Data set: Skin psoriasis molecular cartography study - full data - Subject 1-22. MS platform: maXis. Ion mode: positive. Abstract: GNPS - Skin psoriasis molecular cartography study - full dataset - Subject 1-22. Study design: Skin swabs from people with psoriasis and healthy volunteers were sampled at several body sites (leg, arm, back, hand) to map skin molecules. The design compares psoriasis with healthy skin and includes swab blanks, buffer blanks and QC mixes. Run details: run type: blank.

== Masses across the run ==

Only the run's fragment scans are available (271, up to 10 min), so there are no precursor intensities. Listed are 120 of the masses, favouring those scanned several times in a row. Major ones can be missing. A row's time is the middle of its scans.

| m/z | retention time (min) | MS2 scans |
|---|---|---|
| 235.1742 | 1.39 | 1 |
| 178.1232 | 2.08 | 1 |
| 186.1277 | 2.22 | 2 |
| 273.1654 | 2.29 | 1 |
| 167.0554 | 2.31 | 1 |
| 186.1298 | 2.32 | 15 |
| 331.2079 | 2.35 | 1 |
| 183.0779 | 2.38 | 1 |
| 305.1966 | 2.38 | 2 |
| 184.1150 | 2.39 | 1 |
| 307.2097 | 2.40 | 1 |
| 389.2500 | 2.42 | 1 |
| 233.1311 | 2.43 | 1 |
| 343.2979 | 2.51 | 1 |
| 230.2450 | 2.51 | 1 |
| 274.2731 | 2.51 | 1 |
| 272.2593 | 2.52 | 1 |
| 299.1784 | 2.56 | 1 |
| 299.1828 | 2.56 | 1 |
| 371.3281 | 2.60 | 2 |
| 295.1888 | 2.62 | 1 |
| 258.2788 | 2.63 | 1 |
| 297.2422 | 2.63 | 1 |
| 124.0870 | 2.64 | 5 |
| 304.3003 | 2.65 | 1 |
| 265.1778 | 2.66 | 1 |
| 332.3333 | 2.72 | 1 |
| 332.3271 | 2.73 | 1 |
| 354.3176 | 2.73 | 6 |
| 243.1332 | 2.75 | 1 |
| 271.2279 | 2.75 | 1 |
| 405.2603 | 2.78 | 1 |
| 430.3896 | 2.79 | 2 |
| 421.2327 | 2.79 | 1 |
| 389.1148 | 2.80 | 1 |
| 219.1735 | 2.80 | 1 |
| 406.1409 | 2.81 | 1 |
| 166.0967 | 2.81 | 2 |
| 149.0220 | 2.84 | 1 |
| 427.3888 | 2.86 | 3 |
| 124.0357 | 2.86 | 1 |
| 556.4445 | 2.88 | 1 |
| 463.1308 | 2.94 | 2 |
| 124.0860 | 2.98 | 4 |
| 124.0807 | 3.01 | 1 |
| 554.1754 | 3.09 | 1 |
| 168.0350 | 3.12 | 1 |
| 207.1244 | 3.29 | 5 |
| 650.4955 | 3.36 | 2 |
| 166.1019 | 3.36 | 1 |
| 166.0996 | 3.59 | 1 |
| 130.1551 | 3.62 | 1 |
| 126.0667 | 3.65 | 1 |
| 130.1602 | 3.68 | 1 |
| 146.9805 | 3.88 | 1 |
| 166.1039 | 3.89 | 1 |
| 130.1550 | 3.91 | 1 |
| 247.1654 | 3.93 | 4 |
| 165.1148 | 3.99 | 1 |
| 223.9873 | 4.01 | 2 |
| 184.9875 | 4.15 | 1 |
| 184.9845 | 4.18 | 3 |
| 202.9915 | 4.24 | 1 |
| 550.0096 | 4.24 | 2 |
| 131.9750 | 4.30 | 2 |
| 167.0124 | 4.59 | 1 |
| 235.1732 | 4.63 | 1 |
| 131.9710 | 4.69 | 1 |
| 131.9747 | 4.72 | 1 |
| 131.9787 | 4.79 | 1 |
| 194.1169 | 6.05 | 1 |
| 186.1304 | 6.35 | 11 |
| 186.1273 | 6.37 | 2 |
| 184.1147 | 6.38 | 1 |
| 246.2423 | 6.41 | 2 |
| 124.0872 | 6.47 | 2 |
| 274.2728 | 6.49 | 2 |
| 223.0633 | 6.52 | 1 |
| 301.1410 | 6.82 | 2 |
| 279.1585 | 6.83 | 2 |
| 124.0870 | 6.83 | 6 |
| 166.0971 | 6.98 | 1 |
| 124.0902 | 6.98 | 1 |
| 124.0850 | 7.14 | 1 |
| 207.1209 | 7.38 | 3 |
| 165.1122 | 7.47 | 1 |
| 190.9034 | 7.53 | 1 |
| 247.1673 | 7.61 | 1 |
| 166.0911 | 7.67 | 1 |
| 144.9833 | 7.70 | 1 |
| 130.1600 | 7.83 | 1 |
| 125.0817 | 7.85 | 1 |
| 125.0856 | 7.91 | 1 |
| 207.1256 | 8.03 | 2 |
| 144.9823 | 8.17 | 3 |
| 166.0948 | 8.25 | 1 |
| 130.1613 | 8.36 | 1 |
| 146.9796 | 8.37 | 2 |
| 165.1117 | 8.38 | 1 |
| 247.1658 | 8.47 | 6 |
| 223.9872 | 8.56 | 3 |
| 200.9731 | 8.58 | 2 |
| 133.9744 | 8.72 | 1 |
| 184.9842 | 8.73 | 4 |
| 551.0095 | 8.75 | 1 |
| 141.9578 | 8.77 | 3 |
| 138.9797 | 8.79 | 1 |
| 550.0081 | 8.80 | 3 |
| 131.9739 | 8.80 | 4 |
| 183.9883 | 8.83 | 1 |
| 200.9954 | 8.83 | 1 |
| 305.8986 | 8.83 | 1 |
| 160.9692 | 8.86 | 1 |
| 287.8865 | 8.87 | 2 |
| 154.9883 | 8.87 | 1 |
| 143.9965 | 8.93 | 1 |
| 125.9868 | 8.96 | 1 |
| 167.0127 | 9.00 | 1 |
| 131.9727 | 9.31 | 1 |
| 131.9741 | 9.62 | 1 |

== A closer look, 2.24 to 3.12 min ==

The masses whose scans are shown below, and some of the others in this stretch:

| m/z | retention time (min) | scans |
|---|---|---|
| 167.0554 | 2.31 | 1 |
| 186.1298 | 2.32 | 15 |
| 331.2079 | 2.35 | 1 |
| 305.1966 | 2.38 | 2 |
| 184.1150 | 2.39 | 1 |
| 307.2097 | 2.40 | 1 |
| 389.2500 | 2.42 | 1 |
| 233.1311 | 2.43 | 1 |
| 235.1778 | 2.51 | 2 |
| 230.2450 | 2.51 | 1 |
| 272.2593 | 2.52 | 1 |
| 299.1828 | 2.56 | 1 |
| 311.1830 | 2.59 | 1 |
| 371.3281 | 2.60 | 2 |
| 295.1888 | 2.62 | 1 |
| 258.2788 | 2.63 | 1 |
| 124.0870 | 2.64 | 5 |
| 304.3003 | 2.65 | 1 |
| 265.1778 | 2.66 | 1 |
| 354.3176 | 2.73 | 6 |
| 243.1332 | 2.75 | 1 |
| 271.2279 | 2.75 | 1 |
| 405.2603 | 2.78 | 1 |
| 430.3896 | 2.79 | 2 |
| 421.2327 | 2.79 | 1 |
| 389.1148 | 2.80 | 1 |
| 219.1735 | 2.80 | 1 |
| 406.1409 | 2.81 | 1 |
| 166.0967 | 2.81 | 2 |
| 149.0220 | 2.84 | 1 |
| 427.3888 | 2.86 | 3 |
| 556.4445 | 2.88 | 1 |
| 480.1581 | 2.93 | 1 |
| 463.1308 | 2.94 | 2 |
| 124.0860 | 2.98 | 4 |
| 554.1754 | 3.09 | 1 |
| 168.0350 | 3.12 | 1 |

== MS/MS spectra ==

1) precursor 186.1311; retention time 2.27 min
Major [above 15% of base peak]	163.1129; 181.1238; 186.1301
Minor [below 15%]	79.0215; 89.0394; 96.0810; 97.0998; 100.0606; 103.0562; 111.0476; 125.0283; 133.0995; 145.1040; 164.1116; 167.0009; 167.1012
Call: Small ions: 96.0810 C6H10N+. No formula scored well. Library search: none.

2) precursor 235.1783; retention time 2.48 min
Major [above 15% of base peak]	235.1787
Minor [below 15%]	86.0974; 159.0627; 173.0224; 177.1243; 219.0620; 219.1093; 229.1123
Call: The ion is C14H23N2O+. This scan alone may not settle the call.

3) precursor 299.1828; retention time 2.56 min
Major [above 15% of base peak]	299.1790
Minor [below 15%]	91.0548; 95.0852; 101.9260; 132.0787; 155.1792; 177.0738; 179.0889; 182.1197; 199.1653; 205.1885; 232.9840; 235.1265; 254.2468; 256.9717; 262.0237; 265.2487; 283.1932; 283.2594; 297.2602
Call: Small ions: 155.1792 C11H23+, 95.0852 C7H11+, 91.0548 C7H7+. Possible markers: 91.0548 (benzyl or tropylium). No formula scored well. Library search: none.

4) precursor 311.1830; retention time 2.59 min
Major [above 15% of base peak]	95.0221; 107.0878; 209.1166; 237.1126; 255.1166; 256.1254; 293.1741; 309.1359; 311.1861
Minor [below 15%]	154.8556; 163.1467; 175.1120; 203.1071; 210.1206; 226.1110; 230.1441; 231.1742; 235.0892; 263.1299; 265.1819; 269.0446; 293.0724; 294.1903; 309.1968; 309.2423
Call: Best ion formula, uncertain: C17H27O5+. This scan alone may not settle the call.

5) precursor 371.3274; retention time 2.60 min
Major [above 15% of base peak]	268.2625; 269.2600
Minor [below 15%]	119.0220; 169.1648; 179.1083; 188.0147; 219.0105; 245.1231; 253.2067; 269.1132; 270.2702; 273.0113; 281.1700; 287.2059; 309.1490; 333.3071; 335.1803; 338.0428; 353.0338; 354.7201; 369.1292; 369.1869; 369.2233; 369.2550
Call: Best ion formula, uncertain: C21H43N2O3+.
Peak formulas, by exact mass:
m/z 268.2625 C17H34NO+
m/z 269.2600 C16H33N2O+

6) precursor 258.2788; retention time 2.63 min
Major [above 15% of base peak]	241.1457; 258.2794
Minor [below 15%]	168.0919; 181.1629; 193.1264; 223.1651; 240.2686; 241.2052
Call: Best ion formula, uncertain: C16H36NO+.

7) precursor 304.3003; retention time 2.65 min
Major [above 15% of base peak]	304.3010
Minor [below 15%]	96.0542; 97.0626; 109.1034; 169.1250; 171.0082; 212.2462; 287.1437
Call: Best ion formula, uncertain: C21H38N+. This scan alone may not settle the call.

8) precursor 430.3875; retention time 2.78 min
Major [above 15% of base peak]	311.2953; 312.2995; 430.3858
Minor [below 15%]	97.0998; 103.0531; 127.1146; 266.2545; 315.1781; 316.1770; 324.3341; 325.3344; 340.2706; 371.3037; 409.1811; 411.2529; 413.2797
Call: Candidate ion formulas, none certain: C25H52NO4+ 0.40. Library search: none.

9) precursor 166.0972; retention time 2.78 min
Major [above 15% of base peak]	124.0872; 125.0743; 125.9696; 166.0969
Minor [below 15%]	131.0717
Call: Best ion formula, uncertain: C8H12N3O+.

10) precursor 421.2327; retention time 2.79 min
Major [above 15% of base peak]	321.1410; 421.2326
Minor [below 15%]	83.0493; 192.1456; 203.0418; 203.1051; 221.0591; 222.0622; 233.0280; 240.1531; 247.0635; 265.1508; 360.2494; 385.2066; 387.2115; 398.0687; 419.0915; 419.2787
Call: [M+Na]+ of C18H39O7P, probably Tri(butoxyethyl)phosphate, CCCCOCCOP(=O)(OCCOCCCC)OCCOCCCC.

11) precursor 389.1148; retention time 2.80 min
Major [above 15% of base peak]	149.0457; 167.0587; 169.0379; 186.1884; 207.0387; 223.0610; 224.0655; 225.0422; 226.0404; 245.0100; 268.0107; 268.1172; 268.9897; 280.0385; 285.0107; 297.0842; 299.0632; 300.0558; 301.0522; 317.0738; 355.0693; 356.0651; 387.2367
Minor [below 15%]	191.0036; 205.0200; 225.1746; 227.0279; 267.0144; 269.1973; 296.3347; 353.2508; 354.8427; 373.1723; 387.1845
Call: Best ion formula, uncertain: C22H17N2O5+. This ion alone may not settle the call.
Peak formulas, by exact mass:
m/z 149.0457 C8H7NO2+•
m/z 167.0587 C8H9NO3+•
m/z 169.0379 C7H7NO4+•
m/z 207.0387 C9H7N2O4+
m/z 223.0610 C11H11O5+
m/z 225.0422 C13H7NO3+•
m/z 355.0693 C21H11N2O4+
m/z 356.0651 C22H12O5+•

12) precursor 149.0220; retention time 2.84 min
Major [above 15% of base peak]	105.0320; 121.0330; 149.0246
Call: Best ion formula, uncertain: C8H5O3+. Possibly formed in the source.

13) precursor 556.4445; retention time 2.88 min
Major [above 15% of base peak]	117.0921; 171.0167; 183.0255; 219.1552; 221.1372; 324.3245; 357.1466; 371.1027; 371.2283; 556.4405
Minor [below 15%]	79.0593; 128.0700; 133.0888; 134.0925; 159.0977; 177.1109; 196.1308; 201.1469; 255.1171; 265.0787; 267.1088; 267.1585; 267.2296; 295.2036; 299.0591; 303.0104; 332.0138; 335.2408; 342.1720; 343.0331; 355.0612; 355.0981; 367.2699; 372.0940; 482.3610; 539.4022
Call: Best ion formula, uncertain: C28H62NO9+.

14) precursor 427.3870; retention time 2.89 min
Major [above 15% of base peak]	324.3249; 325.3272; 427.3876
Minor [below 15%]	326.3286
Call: [M+H]+ of C25H50N2O3; a weak lead is carboxymethyl-dimethyl-[3-(octadecanoylamino)propyl]azanium, CCCCCCCCCCCCCCCCCC(=O)NCCC[N+](C)(C)CC(=O)[O-] or something close to it.
Peak formulas, by exact mass:
m/z 324.3249 C21H42NO+
m/z 427.3876 precursor

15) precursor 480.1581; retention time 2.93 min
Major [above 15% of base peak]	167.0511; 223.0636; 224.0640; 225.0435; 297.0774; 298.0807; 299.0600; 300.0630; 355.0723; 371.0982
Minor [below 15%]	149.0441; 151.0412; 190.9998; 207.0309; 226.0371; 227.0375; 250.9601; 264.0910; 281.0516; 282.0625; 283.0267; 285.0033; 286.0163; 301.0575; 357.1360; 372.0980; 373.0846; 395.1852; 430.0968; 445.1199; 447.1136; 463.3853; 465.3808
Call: Reads as siloxane background ion.

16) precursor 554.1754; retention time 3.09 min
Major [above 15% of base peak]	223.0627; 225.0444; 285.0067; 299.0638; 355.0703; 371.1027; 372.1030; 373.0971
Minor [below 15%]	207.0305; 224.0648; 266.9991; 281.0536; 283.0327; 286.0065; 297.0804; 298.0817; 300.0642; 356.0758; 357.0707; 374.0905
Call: Reads as siloxane background ion. This scan alone may not settle the call.

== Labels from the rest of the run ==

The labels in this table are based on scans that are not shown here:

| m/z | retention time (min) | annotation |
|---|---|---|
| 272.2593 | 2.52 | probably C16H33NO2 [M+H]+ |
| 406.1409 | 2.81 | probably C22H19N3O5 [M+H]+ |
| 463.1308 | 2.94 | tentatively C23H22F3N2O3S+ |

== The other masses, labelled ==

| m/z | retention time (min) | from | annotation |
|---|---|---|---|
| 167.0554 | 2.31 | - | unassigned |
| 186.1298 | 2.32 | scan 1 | unassigned |
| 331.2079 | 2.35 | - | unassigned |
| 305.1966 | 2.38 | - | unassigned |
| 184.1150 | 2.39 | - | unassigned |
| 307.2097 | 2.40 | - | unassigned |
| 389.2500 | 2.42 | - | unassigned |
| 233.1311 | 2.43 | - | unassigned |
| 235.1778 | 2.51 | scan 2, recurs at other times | probably C14H23N2O+ (perhaps background, or a peak's tail) |
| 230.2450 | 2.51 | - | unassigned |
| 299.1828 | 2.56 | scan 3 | unassigned |
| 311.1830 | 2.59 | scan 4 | tentatively C17H27O5+ |
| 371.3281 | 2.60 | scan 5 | tentatively C21H43N2O3+ |
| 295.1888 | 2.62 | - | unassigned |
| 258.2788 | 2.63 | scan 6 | tentatively C16H36NO+ |
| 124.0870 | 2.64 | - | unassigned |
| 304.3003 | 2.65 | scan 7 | tentatively C21H38N+ |
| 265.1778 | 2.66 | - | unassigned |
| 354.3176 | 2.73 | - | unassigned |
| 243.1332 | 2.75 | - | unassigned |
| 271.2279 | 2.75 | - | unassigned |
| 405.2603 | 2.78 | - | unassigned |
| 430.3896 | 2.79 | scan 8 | unassigned |
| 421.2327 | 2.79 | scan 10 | likely Tri(butoxyethyl)phosphate, C18H39O7P [M+Na]+, usually a lab contaminant |
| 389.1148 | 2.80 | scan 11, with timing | probably [M+H-NH3]+ of the molecule that gives 406.1409 (C22H19N3O5) |
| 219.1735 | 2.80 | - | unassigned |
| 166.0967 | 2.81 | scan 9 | tentatively C8H12N3O+ |
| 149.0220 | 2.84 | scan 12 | tentatively C8H5O3+ |
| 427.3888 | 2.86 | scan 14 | tentatively carboxymethyl-dimethyl-[3-(octadecanoylamino)propyl]azanium or an isomer, C25H50N2O3 [M+H]+, usually a lab contaminant |
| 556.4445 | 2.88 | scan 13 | tentatively C28H62NO9+ |
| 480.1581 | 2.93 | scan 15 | probably a siloxane background ion |
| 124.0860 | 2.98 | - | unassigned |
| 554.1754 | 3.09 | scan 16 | probably a siloxane background ion |
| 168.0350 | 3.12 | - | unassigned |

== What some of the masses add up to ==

- At 2.81 min, 2 masses probably come from one molecule, C22H19N3O5: 406.1409 [M+H]+ and 389.1148 [M+H-NH3]+.